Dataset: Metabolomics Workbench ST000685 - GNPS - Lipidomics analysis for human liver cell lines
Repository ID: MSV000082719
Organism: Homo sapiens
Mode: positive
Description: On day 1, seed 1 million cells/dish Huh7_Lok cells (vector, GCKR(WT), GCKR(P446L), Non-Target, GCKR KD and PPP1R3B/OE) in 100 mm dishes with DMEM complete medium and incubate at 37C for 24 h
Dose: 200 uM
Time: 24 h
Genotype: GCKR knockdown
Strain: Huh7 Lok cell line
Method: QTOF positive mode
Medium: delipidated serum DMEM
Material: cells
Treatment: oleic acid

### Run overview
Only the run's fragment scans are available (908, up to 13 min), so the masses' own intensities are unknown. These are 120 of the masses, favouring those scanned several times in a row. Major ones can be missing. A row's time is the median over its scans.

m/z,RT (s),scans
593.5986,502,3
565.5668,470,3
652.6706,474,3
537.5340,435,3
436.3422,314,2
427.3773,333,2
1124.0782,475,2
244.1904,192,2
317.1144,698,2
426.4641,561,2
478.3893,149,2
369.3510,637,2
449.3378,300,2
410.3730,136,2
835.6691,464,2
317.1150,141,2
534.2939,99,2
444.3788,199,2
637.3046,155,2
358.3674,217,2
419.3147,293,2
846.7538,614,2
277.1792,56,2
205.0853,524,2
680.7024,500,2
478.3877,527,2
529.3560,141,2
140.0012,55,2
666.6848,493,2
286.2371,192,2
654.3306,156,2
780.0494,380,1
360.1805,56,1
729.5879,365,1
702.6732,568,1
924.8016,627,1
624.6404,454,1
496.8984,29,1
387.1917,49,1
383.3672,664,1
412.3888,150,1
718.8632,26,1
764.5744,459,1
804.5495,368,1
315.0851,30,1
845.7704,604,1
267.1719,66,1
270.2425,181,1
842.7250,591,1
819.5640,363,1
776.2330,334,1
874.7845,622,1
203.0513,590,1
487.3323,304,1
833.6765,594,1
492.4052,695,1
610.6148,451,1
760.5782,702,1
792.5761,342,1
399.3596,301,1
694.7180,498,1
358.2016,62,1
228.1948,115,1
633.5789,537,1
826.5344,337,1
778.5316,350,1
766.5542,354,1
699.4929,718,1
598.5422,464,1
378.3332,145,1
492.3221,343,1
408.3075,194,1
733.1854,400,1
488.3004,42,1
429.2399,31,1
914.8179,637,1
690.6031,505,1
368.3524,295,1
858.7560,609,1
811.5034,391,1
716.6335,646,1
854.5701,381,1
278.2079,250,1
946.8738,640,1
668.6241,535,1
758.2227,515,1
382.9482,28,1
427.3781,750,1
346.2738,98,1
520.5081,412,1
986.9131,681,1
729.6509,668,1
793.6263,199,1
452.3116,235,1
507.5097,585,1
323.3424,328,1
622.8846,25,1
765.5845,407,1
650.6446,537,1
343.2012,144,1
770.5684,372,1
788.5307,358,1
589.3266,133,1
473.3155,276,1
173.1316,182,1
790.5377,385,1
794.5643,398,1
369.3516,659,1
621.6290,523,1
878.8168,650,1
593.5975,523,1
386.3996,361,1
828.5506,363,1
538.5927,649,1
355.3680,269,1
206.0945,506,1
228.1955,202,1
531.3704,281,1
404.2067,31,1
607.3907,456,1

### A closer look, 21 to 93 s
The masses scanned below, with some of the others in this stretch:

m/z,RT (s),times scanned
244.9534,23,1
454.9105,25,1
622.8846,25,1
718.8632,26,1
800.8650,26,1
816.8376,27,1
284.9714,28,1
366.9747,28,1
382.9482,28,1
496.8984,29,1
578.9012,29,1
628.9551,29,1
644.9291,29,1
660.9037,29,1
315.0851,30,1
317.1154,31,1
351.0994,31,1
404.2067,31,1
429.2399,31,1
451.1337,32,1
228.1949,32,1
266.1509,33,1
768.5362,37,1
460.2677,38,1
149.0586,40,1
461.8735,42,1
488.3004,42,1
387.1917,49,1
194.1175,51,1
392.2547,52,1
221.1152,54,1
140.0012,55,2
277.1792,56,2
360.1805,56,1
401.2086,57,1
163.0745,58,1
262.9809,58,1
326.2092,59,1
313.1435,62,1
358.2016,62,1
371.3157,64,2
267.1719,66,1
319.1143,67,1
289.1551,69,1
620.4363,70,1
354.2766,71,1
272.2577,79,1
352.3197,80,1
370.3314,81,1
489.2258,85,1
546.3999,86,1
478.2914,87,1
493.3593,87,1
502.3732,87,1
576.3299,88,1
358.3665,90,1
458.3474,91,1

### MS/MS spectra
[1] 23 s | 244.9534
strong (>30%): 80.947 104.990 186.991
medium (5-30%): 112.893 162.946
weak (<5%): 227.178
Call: Likely inorganic or metal-containing ion. Estimated probability 0.80.

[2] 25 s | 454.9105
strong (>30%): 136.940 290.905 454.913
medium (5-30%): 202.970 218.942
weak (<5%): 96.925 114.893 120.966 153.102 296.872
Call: Likely inorganic or metal-containing ion. Estimated probability 0.80.

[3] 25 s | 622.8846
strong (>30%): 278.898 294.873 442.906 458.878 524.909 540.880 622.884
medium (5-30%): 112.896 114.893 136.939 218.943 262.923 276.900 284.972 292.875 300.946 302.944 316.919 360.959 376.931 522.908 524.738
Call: Likely inorganic or metal-containing ion. Estimated probability 0.80.

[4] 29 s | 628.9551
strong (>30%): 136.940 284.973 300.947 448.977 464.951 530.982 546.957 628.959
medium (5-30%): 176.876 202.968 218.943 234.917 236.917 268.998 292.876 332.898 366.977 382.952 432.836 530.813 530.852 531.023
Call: Likely inorganic or metal-containing ion. Estimated probability 0.80.

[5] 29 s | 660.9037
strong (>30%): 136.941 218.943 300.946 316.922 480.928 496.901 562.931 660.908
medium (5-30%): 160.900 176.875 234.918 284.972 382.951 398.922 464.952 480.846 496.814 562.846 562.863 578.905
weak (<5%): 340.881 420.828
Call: Likely inorganic or metal-containing ion. Estimated probability 0.80.

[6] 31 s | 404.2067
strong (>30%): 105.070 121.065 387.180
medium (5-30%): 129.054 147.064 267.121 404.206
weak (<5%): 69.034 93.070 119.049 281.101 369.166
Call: C22H30NO6+; most likely C22H26O6 as [M+NH4]+. No structure assigned. Estimated probability 0.99.
Possible structures for C22H26O6 [M+NH4]+ (probability):
  Cc1ccc(C2OC3COC(c4ccc(C)cc4)OC3C(C(O)CO)O2)cc1: 47%
  Cc1cccc(C2OC3COC(c4cccc(C)c4)OC3C(C(O)CO)O2)c1: 6%
  Cc1ccccc1C1OC2COC(c3ccccc3C)OC2C(C(O)CO)O1: 5%
  Cc1ccc(C2OCC(C3OC(c4ccc(C)cc4)OC3C(O)CO)O2)cc1: 4%
  none of these: 38%
Peaks:
  404.206 C22H30NO6+ precursor
  387.180 C22H27O6+ (loss of NH3)
  281.101 C14H17O6+
  267.121 C14H19O5+
  147.064 C6H11O4+
  129.054 C6H9O3+
  121.065 C8H9O+
  105.070 C8H9+
  93.070 C7H9+
  69.034 C4H5O+

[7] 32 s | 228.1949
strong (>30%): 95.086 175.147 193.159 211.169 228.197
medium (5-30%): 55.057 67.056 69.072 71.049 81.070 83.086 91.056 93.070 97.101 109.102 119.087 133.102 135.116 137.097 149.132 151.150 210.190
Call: Composition C13H26NO2+; not identified further. Estimated probability 1.00. Class: Fatty Acyls.
Peaks:
  228.197 C13H26NO2+ precursor
  211.169 C13H23O2+ (loss of NH3)
  193.159 C13H21O+ (loss of H2O + NH3)
  175.147 C13H19+ (loss of 2 H2O + NH3)
  149.132 C11H17+
  135.116 C10H15+
  133.102 C10H13+
  97.101 C7H13+
  95.086 C7H11+
  93.070 C7H9+
  83.086 C6H11+
  81.070 C6H9+
  71.049 C4H7O+

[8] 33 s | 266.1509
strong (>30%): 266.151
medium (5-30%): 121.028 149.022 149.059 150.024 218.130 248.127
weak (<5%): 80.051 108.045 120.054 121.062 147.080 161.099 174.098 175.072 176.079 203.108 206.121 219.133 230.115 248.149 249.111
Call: Ion formula probably C13H25KNO2+. This ion alone may not settle the call.

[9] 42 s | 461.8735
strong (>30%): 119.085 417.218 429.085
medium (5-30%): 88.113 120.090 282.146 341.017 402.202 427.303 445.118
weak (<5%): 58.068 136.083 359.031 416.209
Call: By mass alone: 119.085 C9H11+, 88.113 C5H14N+.

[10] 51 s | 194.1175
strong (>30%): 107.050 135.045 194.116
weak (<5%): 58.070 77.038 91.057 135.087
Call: Composition C11H16NO2+; not identified further. Estimated probability 1.00.
Peaks:
  194.116 C11H16NO2+ precursor
  135.045 C8H7O2+ (loss of C3H9N)
  107.050 C7H7O+ (loss of C4H9NO)

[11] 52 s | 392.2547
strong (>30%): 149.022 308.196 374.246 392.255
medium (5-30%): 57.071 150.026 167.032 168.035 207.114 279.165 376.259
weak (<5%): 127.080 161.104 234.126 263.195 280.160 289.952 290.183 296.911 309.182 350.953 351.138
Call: C21H34N3O4+; most likely C21H33N3O4 as [M+H]+. No structure assigned. Estimated probability 0.92. Class: Benzene and substituted derivatives.
Possible structures for C21H33N3O4 [M+H]+ (probability):
  CC(C)(C)C(=O)Nc1cc(NC(=O)C(C)(C)C)c(O)c(NC(=O)C(C)(C)C)c1 (in silico): 12%
  none of these: 88%
Peaks:
  392.255 C21H34N3O4+ precursor
  374.246 C21H32N3O3+ (loss of H2O)
  308.196 C16H26N3O3+ (loss of C5H8O)
  207.114 C11H15N2O2+
  167.032 C6H5N3O3+•
  149.022 C8H5O3+
  57.071 C4H9+

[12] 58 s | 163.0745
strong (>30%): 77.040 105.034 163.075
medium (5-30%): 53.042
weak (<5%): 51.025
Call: Composition C10H11O2+; not identified further. Estimated probability 1.00.
Possible structures (probability):
  Allyl benzoate, C=CCOC(=O)c1ccccc1 as [M+H]+: 32%
  Benzoylacetone, CC(=O)CC(=O)c1ccccc1 as [M+H]+: 7%
  cyclopropyl benzoate, O=C(OC1CC1)c1ccccc1 as [M+H]+: 4%
  3-hydroxypropyl benzoate, O=C(OCCCO)c1ccccc1 as [M+H-H2O]+: 3%
  2-hydroxypropyl benzoate, CC(O)COC(=O)c1ccccc1 as [M+H-H2O]+: 3%
  none of these: 51%
Peaks:
  163.075 C10H11O2+ precursor
  105.034 C7H5O+ (loss of C3H6O)
  77.040 C6H5+ (loss of C4H6O2)

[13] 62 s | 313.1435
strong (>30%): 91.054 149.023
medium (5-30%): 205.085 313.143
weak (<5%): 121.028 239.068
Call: Composition C19H21O4+; not identified further. Estimated probability 1.00. Class: Benzene and substituted derivatives.
Peaks:
  313.143 C19H21O4+ precursor
  205.085 C12H13O3+
  149.023 C8H5O3+
  91.054 C7H7+

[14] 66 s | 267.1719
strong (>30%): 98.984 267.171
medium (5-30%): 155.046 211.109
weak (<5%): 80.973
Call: Best structure, with high confidence: Tributyl phosphate, CCCCOP(=O)(OCCCC)OCCCC (C12H27O4P, [M+H]+). Estimated probability 0.92. Class: Organic phosphoric acids and derivatives.
Possible structures for C12H27O4P [M+H]+ (probability):
  Tributyl phosphate, CCCCOP(=O)(OCCCC)OCCCC: 92%
  none of these: 8%
Peaks:
  267.171 C12H28O4P+ precursor
  211.109 C8H20O4P+ (loss of C4H8)
  155.046 C4H12O4P+
  98.984 H4O4P+

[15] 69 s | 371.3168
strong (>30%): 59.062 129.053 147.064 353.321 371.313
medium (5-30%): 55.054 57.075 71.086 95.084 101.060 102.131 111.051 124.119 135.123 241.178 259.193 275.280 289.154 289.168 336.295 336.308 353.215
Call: Composition C22H43O4+; not identified further.

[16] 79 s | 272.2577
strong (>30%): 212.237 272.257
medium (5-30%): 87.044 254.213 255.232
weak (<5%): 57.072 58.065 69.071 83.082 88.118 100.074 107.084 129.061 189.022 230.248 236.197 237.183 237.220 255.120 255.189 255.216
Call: C16H34NO2+; most likely C16H33NO2 as [M+H]+. No structure assigned. Estimated probability 0.93.
Possible structures for C16H33NO2 [M+H]+ (probability):
  CCCCCCCCCCCCNCCOC(C)=O (in silico): 13%
  none of these: 87%
Peaks:
  272.257 C16H34NO2+ precursor
  255.232 C16H31O2+ (loss of NH3)
  237.220 C16H29O+ (loss of H2O + NH3)
  230.248 C14H32NO+ (loss of C2H2O)
  212.237 C14H30N+ (loss of C2H4O2)
  87.044 C4H7O2+
  58.065 C3H8N+

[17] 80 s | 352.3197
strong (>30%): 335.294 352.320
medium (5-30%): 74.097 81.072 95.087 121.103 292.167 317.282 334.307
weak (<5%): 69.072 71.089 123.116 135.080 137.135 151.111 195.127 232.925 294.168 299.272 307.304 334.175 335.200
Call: Composition C22H42NO2+; not identified further. This ion alone may not settle the call. Estimated probability 0.91.
Peaks:
  352.320 C22H42NO2+ precursor
  335.294 C22H39O2+ (loss of NH3)
  317.282 C22H37O+ (loss of H2O + NH3)
  299.272 C22H35+ (loss of 2 H2O + NH3)
  74.097 C4H12N+

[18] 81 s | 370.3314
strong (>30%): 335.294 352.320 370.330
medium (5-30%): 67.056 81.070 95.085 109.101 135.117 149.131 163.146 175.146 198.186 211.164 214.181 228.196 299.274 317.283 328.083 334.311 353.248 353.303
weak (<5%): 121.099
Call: C22H44NO3+; most likely C22H43NO3 as [M+H]+. No structure assigned. Estimated probability 0.79.
Peaks:
  370.330 C22H44NO3+ precursor
  353.303 C22H41O3+ (loss of NH3)
  352.320 C22H42NO2+ (loss of H2O)
  335.294 C22H39O2+ (loss of H2O + NH3)
  334.311 C22H40NO+ (loss of 2 H2O)
  317.283 C22H37O+ (loss of 2 H2O + NH3)
  299.274 C22H35+
  228.196 C13H26NO2+
  214.181 C12H24NO2+
  198.186 C12H24NO+
  149.131 C11H17+
  135.117 C10H15+
  109.101 C8H13+
  95.085 C7H11+
  81.070 C6H9+

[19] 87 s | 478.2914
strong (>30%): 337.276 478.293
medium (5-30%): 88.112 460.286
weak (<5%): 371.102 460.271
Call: [M+H]+ of LPE 18:2, C23H44NO7P (rule-based lipid annotation). Double-bond position and branching are not determined.
Peaks:
  478.293 C23H45NO7P+ precursor
  88.112 C5H14N+

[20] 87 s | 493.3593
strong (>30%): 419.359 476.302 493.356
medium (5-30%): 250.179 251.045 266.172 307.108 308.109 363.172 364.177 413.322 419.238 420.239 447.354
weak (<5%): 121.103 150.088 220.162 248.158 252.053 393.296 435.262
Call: Ion formula probably C26H50N2NaO5+.

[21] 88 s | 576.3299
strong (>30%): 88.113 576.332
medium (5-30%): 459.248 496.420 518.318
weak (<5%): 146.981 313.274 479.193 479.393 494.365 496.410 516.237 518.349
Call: By mass alone: 88.113 C5H14N+. Formula candidates: C26H52NNaO9P+, score 0.15.

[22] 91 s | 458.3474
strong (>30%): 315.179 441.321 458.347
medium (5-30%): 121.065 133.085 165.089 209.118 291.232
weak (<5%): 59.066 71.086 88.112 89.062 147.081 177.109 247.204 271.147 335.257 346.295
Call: C25H48NO6+; most likely C25H44O6 as [M+NH4]+. No structure assigned. Estimated probability 0.99. Class: Benzene and substituted derivatives.
Possible structures for C25H44O6 [M+NH4]+ (probability):
  CCCCCCC(C)(C)c1ccc(OCCOCCOCCOCCOCCO)cc1: 50%
  CCCCCCCCCc1ccc(OCCOCCOCCOCCOCCO)cc1: 6%
  CCC(C)CCC(CC)c1ccc(OCCOCCOCCOCCOCCO)cc1: 4%
  CCCCCC(C)(CC)c1ccc(OCCOCCOCCOCCOCCO)cc1: 4%
  none of these: 36%
Peaks:
  458.347 C25H48NO6+ precursor
  441.321 C25H45O6+ (loss of NH3)
  346.295 C19H40NO4+
  315.179 C16H27O6+
  247.204 C17H27O+
  209.118 C12H17O3+
  121.065 C8H9O+

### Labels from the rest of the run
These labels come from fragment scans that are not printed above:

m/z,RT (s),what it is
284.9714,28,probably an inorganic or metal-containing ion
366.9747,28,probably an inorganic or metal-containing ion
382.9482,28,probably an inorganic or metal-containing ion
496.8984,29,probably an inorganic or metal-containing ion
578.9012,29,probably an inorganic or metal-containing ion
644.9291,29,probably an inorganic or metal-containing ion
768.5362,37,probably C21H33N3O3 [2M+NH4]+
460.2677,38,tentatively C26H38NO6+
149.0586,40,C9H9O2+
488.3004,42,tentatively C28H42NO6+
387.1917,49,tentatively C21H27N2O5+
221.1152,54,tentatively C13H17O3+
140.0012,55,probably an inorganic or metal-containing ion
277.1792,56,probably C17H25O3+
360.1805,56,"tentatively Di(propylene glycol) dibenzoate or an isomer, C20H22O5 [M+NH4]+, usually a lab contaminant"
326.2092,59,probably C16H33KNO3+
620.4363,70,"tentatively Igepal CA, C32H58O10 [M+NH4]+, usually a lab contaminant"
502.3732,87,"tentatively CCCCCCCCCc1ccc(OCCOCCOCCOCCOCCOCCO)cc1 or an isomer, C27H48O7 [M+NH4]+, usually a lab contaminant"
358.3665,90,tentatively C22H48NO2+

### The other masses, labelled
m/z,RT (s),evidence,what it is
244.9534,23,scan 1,probably an inorganic or metal-containing ion
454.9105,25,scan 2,probably an inorganic or metal-containing ion
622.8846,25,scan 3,probably an inorganic or metal-containing ion
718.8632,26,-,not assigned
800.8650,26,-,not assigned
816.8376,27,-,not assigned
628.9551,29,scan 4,probably an inorganic or metal-containing ion
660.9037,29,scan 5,probably an inorganic or metal-containing ion
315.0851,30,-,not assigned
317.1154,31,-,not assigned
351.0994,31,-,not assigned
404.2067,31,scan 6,probably C22H26O6 [M+NH4]+
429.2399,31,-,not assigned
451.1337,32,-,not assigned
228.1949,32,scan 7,C13H26NO2+
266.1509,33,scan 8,tentatively C13H25KNO2+
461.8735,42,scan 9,not assigned
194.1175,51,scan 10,C11H16NO2+
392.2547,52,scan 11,probably C21H33N3O4 [M+H]+
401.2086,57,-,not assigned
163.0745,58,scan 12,C10H11O2+
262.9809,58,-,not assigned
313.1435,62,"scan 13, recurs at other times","C19H21O4+ (perhaps background, or a peak's tail)"
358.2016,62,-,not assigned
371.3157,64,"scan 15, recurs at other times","probably C22H43O4+ (perhaps background, or a peak's tail)"
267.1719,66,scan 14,"Tributyl phosphate, C12H27O4P [M+H]+, usually a lab contaminant"
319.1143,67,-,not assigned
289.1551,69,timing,"probably [M+Na]+ of the molecule that gives 267.1719 (Tributyl phosphate), usually a lab contaminant"
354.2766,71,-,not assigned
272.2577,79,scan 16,probably C16H33NO2 [M+H]+
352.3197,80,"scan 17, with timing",probably [M+H-H2O]+ of the molecule that gives 370.3314 (C22H43NO3)
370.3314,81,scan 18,probably C22H43NO3 [M+H]+
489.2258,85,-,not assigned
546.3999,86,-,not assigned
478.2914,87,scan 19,"LPE 18:2, C23H44NO7P [M+H]+"
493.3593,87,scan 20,tentatively C26H50N2NaO5+
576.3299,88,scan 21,not assigned
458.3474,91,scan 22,probably C25H44O6 [M+NH4]+

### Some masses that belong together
- At 66 s, 2 masses probably come from one molecule, Tributyl phosphate (C12H27O4P), usually a lab contaminant: 267.1719 [M+H]+ and 289.1551 [M+Na]+.
- At 81 s, 2 masses probably come from one molecule, C22H43NO3: 370.3314 [M+H]+ and 352.3197 [M+H-H2O]+.